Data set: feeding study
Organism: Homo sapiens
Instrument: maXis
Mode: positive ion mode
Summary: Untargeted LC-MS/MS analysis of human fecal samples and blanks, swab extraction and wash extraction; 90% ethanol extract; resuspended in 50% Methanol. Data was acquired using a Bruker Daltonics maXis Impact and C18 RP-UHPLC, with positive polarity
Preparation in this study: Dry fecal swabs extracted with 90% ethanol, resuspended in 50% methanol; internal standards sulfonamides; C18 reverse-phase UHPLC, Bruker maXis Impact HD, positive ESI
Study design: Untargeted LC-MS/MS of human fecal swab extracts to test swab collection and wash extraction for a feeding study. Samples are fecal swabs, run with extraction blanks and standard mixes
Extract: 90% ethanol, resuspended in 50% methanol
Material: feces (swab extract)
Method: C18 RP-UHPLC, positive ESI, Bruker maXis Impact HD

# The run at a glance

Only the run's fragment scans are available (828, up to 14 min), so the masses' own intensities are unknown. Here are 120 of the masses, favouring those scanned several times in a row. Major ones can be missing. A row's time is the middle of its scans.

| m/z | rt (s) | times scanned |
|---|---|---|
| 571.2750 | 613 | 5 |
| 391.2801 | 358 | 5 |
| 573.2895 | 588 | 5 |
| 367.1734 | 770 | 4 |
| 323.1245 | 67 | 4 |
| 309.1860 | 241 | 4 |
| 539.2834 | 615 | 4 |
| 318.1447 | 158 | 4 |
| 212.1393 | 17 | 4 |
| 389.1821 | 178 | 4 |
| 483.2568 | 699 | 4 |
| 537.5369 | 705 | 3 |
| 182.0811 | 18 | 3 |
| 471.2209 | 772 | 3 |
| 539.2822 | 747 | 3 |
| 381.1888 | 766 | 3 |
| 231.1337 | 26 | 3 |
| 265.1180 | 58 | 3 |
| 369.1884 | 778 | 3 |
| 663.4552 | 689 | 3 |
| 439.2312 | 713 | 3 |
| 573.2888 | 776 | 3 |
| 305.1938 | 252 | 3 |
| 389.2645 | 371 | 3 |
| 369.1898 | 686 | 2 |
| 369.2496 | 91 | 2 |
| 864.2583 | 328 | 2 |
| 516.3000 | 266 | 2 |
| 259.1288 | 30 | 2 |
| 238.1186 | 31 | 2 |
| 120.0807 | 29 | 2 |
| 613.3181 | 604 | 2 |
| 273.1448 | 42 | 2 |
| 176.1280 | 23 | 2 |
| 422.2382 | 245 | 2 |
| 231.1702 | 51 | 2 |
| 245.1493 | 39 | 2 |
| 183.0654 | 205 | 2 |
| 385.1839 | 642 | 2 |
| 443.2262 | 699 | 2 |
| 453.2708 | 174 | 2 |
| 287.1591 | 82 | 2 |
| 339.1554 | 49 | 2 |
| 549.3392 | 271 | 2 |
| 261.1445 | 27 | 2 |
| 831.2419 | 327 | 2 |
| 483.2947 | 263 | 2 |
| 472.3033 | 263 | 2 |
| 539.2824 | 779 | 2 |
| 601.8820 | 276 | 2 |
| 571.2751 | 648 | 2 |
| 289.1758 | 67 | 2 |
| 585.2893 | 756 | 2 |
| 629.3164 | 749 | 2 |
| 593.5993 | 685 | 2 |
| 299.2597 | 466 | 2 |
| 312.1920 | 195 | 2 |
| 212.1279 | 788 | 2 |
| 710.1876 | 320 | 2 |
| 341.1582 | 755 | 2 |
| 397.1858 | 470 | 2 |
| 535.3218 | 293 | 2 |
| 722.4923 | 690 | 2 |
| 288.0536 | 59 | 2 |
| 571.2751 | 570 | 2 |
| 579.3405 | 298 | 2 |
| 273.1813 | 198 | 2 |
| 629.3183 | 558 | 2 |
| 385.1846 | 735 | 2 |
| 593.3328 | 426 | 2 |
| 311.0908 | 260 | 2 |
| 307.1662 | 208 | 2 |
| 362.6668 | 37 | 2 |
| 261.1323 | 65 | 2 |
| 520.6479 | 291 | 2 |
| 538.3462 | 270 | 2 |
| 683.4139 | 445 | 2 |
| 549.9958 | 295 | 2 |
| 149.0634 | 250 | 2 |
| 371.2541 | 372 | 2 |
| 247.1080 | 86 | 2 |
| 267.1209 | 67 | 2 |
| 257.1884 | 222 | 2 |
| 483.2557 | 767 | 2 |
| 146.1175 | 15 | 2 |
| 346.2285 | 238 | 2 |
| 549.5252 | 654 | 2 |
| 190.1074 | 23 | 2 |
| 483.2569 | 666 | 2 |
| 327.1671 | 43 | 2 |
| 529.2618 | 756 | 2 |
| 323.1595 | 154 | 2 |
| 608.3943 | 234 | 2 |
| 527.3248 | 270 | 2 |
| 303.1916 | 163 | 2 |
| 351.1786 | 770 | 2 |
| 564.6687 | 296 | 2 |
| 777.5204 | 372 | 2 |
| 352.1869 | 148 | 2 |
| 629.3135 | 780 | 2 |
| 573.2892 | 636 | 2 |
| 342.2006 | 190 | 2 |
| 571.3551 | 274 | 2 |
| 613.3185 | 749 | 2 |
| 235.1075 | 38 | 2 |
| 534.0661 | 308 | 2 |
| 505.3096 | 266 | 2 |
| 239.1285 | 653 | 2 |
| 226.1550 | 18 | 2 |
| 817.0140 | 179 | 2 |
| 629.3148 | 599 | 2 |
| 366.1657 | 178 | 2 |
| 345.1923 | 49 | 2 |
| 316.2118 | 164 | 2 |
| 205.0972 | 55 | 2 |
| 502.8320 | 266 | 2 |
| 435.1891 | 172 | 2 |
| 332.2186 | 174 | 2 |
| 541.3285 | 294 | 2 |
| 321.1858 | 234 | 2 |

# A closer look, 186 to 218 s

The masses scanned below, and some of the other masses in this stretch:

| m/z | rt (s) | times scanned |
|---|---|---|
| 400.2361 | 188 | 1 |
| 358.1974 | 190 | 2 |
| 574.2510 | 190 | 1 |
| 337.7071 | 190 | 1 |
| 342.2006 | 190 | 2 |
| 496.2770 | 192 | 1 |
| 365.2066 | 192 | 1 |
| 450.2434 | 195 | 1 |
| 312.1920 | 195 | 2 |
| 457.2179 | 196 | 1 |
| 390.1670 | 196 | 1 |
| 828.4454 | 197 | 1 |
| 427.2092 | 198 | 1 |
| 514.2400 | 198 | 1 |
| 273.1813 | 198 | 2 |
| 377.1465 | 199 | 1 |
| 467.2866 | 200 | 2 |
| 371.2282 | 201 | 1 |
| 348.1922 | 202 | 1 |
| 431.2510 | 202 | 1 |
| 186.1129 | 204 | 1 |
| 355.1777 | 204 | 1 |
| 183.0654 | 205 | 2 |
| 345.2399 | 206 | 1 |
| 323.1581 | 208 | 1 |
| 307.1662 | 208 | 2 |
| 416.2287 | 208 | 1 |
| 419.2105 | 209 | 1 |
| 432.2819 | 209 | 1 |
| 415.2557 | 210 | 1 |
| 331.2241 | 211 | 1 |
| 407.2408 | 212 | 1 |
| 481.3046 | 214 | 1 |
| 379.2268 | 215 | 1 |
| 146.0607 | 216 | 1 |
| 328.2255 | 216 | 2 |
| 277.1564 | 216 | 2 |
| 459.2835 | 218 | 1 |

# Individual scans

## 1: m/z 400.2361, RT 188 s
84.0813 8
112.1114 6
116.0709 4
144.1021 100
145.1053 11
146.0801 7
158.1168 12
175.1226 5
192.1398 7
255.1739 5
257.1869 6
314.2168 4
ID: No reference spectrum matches. No confident formula. Fragments with one fitting formula: 146.0801 C6H12NO3+, 112.1114 C7H14N+, 84.0813 C5H10N+.

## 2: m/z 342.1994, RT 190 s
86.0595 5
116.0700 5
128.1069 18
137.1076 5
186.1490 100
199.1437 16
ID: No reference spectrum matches. No confident formula. Fragments with one fitting formula: 137.1076 C8H13N2+, 116.0700 C5H10NO2+, 86.0595 C4H8NO+.

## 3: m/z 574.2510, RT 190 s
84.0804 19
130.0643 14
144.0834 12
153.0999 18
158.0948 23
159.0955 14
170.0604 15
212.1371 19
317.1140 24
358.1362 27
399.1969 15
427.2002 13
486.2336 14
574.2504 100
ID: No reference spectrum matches. No confident formula. Fragments with one fitting formula: 84.0804 C5H10N+.

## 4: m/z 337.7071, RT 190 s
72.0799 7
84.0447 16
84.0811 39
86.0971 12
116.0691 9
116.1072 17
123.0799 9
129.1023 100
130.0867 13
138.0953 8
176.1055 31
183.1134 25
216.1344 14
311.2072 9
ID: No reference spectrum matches. No confident formula. Fragments with one fitting formula: 116.0691 C5H10NO2+, 86.0971 C5H12N+, 84.0811 C5H10N+, 84.0447 C4H6NO+, 72.0799 C4H10N+.

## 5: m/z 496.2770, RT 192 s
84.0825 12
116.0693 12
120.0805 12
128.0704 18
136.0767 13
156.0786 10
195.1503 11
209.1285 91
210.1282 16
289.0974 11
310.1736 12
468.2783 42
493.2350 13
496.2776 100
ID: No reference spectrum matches. No confident formula. Fragments with one fitting formula: 116.0693 C5H10NO2+, 84.0825 C5H10N+.

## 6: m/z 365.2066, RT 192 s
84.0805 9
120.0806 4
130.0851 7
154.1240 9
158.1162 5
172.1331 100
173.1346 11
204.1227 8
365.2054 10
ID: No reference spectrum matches. No confident formula. Fragments with one fitting formula: 154.1240 C9H16NO+, 84.0805 C5H10N+.

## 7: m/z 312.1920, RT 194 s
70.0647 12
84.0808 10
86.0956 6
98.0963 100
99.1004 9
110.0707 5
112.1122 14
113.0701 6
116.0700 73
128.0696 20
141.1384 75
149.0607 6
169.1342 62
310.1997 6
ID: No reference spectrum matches. Tentative formulas, best first: C15H26N3O4+, score 0.83. Top candidate: [M+H]+ of C15H25N3O4. Assuming C15H26N3O4+: fragments: 169.1342 C9H17N2O+, 149.0607 C9H9O2+, 141.1384 C8H17N2+, 128.0696 C6H10NO2+, 116.0700 C5H10NO2+, 113.0701 C5H9N2O+, 112.1122 C7H14N+, 110.0707 C5H8N3+, 98.0963 C6H12N+, 86.0956 C5H12N+, 84.0808 C5H10N+, 70.0647 C4H8N+.

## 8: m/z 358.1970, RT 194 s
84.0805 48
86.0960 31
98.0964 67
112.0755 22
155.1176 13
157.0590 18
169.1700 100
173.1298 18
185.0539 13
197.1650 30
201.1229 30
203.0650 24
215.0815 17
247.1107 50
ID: C16H28N3O6+; most likely C16H27N3O6 as [M+H]+. No structure assigned. This scan alone may not settle the call. (p = 0.73).
Peak formulas, by exact mass: 84.0805 = C5H10N+; 86.0960 = C5H12N+; 98.0964 = C6H12N+; 112.0755 = C6H10NO+; 155.1176 = C8H15N2O+; 169.1700 = C10H21N2+; 173.1298 = C8H17N2O2+; 185.0539 = C7H9N2O4+; 197.1650 = C11H21N2O+; 201.1229 = C9H17N2O3+; 203.0650 = C7H11N2O5+

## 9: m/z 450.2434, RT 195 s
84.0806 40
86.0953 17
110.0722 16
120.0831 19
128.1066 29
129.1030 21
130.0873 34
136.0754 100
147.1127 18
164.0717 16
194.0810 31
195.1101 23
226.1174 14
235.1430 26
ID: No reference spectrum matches. No confident formula. Fragments with one fitting formula: 86.0953 C5H12N+, 84.0806 C5H10N+.

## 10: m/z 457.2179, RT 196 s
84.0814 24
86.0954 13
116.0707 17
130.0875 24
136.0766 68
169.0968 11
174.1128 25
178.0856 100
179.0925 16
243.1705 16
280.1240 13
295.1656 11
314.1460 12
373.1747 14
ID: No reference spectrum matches. Tentative formulas, best first: C21H33N2O9+, score 0.09. Neutral losses: C6H10O5 to 295.1656. Fragments with one fitting formula: 116.0707 C5H10NO2+, 86.0954 C5H12N+, 84.0814 C5H10N+.

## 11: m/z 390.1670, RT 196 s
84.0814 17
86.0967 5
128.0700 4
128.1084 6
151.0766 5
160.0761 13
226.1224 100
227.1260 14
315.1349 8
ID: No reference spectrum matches. Tentative formulas, best first: C19H24N3O6+, score 0.39. Fragments with one fitting formula: 128.1084 C7H14NO+, 84.0814 C5H10N+.

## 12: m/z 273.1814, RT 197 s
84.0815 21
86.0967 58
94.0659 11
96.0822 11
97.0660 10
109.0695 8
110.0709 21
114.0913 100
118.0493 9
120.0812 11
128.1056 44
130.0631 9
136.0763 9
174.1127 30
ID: Best ion formula, uncertain: C13H25N2O4+. (p = 0.67).
Peak formulas, by exact mass: 84.0815 = C5H10N+; 86.0967 = C5H12N+; 94.0659 = C6H8N+; 96.0822 = C6H10N+; 97.0660 = C6H9O+; 114.0913 = C6H12NO+; 118.0493 = C4H8NO3+; 120.0812 = C8H10N+; 128.1056 = C7H14NO+; 136.0763 = C8H10NO+; 174.1127 = C8H16NO3+ loss of C5H9NO

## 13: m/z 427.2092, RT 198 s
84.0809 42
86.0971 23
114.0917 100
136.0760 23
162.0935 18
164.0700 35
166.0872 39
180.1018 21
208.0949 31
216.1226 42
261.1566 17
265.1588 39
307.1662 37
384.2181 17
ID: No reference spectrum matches. No confident formula. Neutral losses: C6H10O5 to 265.1588. Fragments with one fitting formula: 86.0971 C5H12N+, 84.0809 C5H10N+.

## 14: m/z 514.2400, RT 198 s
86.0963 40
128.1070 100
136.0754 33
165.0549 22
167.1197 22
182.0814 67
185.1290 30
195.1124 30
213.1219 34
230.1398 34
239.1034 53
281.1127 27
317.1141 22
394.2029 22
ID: C23H36N3O10+; most likely C23H35N3O10 as [M+H]+. No structure assigned. (p = 0.78).
Peak formulas, by exact mass: 86.0963 = C5H12N+; 128.1070 = C7H14NO+; 136.0754 = C8H10NO+; 165.0549 = C9H9O3+; 182.0814 = C9H12NO3+; 185.1290 = C9H17N2O2+; 195.1124 = C10H15N2O2+; 213.1219 = C10H17N2O3+; 230.1398 = C11H20NO4+; 239.1034 = C11H15N2O4+; 281.1127 = C13H17N2O5+; 394.2029 = C17H32NO9+

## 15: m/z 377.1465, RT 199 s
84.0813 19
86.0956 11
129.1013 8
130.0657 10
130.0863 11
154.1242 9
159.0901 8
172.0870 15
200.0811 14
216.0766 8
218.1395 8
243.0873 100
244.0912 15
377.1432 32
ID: [M+H]+ of C17H20N4O6, probably Riboflavin, Cc1cc2nc3c(=O)[nH]c(=O)nc-3n(CC(O)C(O)C(O)CO)c2cc1C. (p = 0.76).
Structure candidates for C17H20N4O6 [M+H]+, most likely first: Riboflavin, Cc1cc2nc3c(=O)[nH]c(=O)nc-3n(CC(O)C(O)C(O)CO)c2cc1C, p=76%; Cc1cc2nc(-c3nnco3)c(=O)n(CC(O)C(O)C(O)CO)c2cc1C, p=8%; Cc1cc2nc3[nH]c(=O)n(CC(O)C(O)C(O)CO)c(=O)c3nc2cc1C, p=5%; Cc1cccc2c1nc1c(=O)n(C)c(=O)nc-1n2CC(O)C(O)C(O)CO, p=3%; not listed, p=8%
Peak formulas, by exact mass: 84.0813 = C5H10N+; 86.0956 = C5H12N+; 129.1013 = C6H13N2O+; 130.0657 = C9H8N+; 130.0863 = C6H12NO2+; 154.1242 = C9H16NO+; 159.0901 = C10H11N2+; 172.0870 = C10H10N3+; 200.0811 = C11H10N3O+; 216.0766 = C11H10N3O2+; 377.1432 = precursor

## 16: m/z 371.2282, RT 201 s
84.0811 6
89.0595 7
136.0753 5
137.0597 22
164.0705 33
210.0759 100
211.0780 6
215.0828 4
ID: Composition C16H35O9+; not identified further. This scan alone may not settle the call. Some main peaks are unassigned, so the spectrum may be mixed.

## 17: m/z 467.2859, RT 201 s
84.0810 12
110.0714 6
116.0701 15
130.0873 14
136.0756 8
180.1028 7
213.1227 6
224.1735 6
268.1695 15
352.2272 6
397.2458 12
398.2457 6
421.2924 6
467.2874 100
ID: Best ion formula, uncertain: C21H40N4NaO6+. This ion alone may not settle the call. (p = 0.50).
Peak formulas, by exact mass: 84.0810 = C5H10N+; 110.0714 = C5H8N3+; 116.0701 = C5H10NO2+; 130.0873 = C6H12NO2+; 136.0756 = C8H10NO+; 180.1028 = C10H14NO2+; 268.1695 = C18H22NO+; 467.2874 = precursor

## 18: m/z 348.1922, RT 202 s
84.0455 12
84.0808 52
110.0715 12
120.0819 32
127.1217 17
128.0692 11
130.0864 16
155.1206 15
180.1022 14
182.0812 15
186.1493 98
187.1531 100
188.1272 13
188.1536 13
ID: Best ion formula, uncertain: C18H26N3O4+. This ion alone may not settle the call. (p = 0.53).
Peak formulas, by exact mass: 84.0455 = C4H6NO+; 84.0808 = C5H10N+; 110.0715 = C5H8N3+; 120.0819 = C8H10N+; 127.1217 = C7H15N2+; 128.0692 = C6H10NO2+; 130.0864 = C6H12NO2+; 180.1022 = C10H14NO2+; 182.0812 = C9H12NO3+; 186.1493 = C10H20NO2+; 188.1272 = C9H18NO3+

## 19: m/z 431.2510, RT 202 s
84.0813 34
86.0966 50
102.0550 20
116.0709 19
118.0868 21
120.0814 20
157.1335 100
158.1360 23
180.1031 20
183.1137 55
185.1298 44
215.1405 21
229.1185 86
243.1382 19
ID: Best ion formula, uncertain: C19H35N4O7+. This scan alone may not settle the call. (p = 0.68).
Peak formulas, by exact mass: 84.0813 = C5H10N+; 86.0966 = C5H12N+; 102.0550 = C4H8NO2+; 116.0709 = C5H10NO2+; 118.0868 = C5H12NO2+; 120.0814 = C8H10N+; 157.1335 = C8H17N2O+; 180.1031 = C10H14NO2+; 183.1137 = C9H15N2O2+; 185.1298 = C9H17N2O2+; 215.1405 = C10H19N2O3+; 229.1185 = C10H17N2O4+; 243.1382 = C16H19O2+

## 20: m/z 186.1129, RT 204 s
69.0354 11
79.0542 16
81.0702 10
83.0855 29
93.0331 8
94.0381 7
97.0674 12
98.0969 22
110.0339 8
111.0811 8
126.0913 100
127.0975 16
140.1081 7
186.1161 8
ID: C9H16NO3+; most likely C9H15NO3 as [M+H]+. No structure assigned. (p = 0.94).
Peak formulas, by exact mass: 79.0542 = C6H7+; 81.0702 = C6H9+; 83.0855 = C6H11+; 93.0331 = C6H5O+; 98.0969 = C6H12N+ loss of C3H4O3; 111.0811 = C7H11O+ loss of C2H5NO2; 126.0913 = C7H12NO+ loss of C2H4O2; 140.1081 = C8H14NO+ loss of CH2O2

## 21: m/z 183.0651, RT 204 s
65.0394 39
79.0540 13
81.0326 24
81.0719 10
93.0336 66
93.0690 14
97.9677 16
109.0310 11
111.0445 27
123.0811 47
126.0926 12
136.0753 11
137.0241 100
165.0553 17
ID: [M+H]+ of C9H10O4; best candidate, uncertain: Ethyl 3,4-dihydroxybenzoate, CCOC(=O)c1ccc(O)c(O)c1. (p = 0.70).
Structure candidates for C9H10O4 [M+H]+, most likely first: Ethyl 3,4-dihydroxybenzoate, CCOC(=O)c1ccc(O)c(O)c1, p=70%; not listed, p=30%
Peak formulas, by exact mass: 65.0394 = C5H5+; 79.0540 = C6H7+; 81.0326 = C5H5O+; 93.0336 = C6H5O+ loss of C3H6O3; 93.0690 = C7H9+ loss of C2H2O4; 111.0445 = C6H7O2+ loss of C3H4O2; 137.0241 = C7H5O3+ loss of C2H6O; 165.0553 = C9H9O3+ loss of H2O

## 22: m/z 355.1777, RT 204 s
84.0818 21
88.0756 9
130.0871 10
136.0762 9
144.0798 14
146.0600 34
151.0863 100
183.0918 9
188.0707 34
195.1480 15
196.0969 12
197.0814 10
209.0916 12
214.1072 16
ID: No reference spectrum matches. Tentative formulas, best first: C19H23N4O3+, score 0.13; C17H28N2O4P+, score 0.11. Fragments with one fitting formula: 88.0756 C4H10NO+, 84.0818 C5H10N+.

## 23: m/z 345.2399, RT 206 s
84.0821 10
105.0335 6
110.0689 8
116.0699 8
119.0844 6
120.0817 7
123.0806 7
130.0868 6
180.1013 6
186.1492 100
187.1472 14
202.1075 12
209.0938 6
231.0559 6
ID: Best ion formula, uncertain: C17H33N2O5+. This scan alone may not settle the call. (p = 0.71).
Peak formulas, by exact mass: 84.0821 = C5H10N+; 105.0335 = C7H5O+; 116.0699 = C5H10NO2+; 119.0844 = C9H11+; 120.0817 = C8H10N+; 123.0806 = C8H11O+; 130.0868 = C6H12NO2+; 180.1013 = C10H14NO2+; 186.1492 = C10H20NO2+; 187.1472 = C14H19+; 202.1075 = C9H16NO4+

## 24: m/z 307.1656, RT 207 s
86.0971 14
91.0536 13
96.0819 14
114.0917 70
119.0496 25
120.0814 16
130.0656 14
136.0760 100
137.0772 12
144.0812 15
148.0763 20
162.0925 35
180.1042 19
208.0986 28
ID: Best ion formula, uncertain: C16H23N2O4+. (p = 0.79).
Peak formulas, by exact mass: 86.0971 = C5H12N+; 91.0536 = C7H7+; 96.0819 = C6H10N+; 114.0917 = C6H12NO+; 119.0496 = C8H7O+; 120.0814 = C8H10N+; 130.0656 = C9H8N+; 136.0760 = C8H10NO+; 144.0812 = C10H10N+; 148.0763 = C9H10NO+; 162.0925 = C10H12NO+; 208.0986 = C11H14NO3+ loss of C5H9NO

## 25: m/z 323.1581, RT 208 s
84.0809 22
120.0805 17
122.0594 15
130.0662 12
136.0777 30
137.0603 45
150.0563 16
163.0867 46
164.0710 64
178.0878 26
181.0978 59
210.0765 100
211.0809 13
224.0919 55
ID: Composition C16H23N2O5+; not identified further. This scan alone may not settle the call. (p = 0.92).
Peak formulas, by exact mass: 84.0809 = C5H10N+; 120.0805 = C8H10N+; 122.0594 = C7H8NO+; 130.0662 = C9H8N+; 137.0603 = C8H9O2+; 150.0563 = C8H8NO2+; 163.0867 = C9H11N2O+; 164.0710 = C9H10NO2+; 178.0878 = C10H12NO2+; 181.0978 = C9H13N2O2+; 210.0765 = C10H12NO4+; 224.0919 = C11H14NO4+ loss of C5H9NO

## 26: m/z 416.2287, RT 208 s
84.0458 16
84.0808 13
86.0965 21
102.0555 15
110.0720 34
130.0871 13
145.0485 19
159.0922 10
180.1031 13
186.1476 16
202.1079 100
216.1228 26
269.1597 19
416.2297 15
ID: C20H34NO8+; most likely C20H33NO8 as [M+H]+. No structure assigned. This scan alone may not settle the call. (p = 0.89).
Peak formulas, by exact mass: 84.0458 = C4H6NO+; 84.0808 = C5H10N+; 86.0965 = C5H12N+; 102.0555 = C4H8NO2+; 130.0871 = C6H12NO2+; 145.0485 = C6H9O4+; 180.1031 = C10H14NO2+; 186.1476 = C10H20NO2+; 202.1079 = C9H16NO4+; 216.1228 = C10H18NO4+; 269.1597 = C11H25O7+; 416.2297 = precursor

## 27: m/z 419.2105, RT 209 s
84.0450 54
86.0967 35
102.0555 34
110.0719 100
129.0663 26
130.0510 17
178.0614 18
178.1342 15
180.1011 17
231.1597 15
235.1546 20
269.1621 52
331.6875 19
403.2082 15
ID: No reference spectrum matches. No confident formula. Fragments with one fitting formula: 102.0555 C4H8NO2+, 86.0967 C5H12N+, 84.0450 C4H6NO+.

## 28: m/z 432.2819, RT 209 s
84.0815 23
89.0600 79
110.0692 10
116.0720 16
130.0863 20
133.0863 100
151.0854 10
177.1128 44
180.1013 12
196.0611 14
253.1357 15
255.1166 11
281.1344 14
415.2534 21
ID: Best ion formula, uncertain: C18H42NO10+. This ion alone may not settle the call. (p = 0.90).
Peak formulas, by exact mass: 89.0600 = C4H9O2+; 133.0863 = C6H13O3+; 177.1128 = C8H17O4+; 180.1013 = C10H14NO2+; 196.0611 = C9H10NO4+; 415.2534 = C18H39O10+ loss of NH3

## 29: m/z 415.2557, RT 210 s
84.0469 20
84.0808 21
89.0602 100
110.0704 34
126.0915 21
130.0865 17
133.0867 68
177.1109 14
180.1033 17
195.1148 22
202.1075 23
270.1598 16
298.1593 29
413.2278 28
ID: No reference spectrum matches. No confident formula. Fragments with one fitting formula: 89.0602 C4H9O2+, 84.0808 C5H10N+.

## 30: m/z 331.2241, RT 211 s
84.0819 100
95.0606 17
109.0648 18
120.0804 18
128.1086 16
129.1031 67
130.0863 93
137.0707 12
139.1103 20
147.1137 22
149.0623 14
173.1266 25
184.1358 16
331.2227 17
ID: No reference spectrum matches. Tentative formulas, best first: C16H31N2O5+, score 0.09. Fragments with one fitting formula: 128.1086 C7H14NO+, 95.0606 C5H7N2+, 84.0819 C5H10N+.

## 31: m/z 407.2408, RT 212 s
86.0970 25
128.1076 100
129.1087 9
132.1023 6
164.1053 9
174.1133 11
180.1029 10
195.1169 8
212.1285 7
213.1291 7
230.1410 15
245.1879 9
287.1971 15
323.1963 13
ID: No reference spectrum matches. Tentative formulas, best first: C18H35N2O8+, score 0.08. Fragments with one fitting formula: 86.0970 C5H12N+.

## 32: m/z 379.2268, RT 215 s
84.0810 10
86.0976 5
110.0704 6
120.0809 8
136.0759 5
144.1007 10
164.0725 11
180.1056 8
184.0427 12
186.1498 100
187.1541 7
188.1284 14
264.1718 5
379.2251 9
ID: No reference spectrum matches. Tentative formulas, best first: C17H35N2O5S+, score 0.12. Fragments with one fitting formula: 84.0810 C5H10N+.

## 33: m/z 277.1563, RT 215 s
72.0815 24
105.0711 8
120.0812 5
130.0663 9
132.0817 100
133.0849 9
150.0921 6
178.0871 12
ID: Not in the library, but it fragments like Valylphenylalanine (CC(C)C(N)C(=O)NC(Cc1ccccc1)C(=O)O) offset by +12.0000 = +C. That gives C15H20N2O3 ([M+H]+). The formula is firmer than the structure.
Peak formulas, by exact mass: 72.0815 = C4H10N+; 105.0711 = C8H9+; 120.0812 = C8H10N+; 130.0663 = C9H8N+; 132.0817 = C9H10N+; 178.0871 = C10H12NO2+ loss of C5H9NO

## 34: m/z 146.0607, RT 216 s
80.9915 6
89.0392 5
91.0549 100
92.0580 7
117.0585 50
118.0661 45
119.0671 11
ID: Composition C9H8NO+; not identified further. (p = 0.91).
Peak formulas, by exact mass: 89.0392 = C7H5+ loss of C2H3NO; 91.0549 = C7H7+ loss of C2HNO; 118.0661 = C8H8N+ loss of CO

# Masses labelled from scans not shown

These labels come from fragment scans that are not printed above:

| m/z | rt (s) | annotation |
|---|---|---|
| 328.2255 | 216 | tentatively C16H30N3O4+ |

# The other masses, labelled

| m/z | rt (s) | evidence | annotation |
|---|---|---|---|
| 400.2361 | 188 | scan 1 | no label |
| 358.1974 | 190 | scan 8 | probably C16H27N3O6 [M+H]+ |
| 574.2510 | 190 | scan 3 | no label |
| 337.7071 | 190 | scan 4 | no label |
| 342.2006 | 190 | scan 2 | no label |
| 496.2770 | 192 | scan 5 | no label |
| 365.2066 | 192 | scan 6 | no label |
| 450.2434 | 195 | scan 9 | no label |
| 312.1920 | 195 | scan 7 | no label |
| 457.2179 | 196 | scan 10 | no label |
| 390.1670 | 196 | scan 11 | no label |
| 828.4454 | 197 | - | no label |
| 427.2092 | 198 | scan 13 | no label |
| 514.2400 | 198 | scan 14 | probably C23H35N3O10 [M+H]+ |
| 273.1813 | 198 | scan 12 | tentatively C13H25N2O4+ |
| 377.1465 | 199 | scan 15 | likely Riboflavin, C17H20N4O6 [M+H]+ |
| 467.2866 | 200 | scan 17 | tentatively C21H40N4NaO6+ |
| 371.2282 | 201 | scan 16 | probably C16H35O9+ (the spectrum may be mixed), in a PEG-type series, so probably a contaminant |
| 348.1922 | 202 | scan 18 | tentatively C18H26N3O4+ |
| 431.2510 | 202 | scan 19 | tentatively C19H35N4O7+ |
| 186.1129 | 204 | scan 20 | probably C9H15NO3 [M+H]+ |
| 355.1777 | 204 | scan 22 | no label |
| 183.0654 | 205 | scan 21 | tentatively Ethyl 3,4-dihydroxybenzoate, C9H10O4 [M+H]+ |
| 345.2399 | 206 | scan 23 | tentatively C17H33N2O5+ |
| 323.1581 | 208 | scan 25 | probably C16H23N2O5+ |
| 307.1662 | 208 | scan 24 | tentatively C16H23N2O4+ |
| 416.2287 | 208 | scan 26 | probably C20H33NO8 [M+H]+ |
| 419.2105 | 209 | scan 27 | no label |
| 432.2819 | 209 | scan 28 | tentatively C18H42NO10+ |
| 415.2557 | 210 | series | likely a PEG-type polymer or detergent, in a series 44.026 Da apart in neutral mass |
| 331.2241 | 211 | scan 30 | no label |
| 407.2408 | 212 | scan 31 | no label |
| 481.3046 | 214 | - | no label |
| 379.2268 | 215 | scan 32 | no label |
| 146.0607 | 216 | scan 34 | C9H8NO+ |
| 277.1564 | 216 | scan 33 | probably C15H20N2O3 [M+H]+ |
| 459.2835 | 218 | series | likely a PEG-type polymer or detergent, in a series 44.026 Da apart in neutral mass |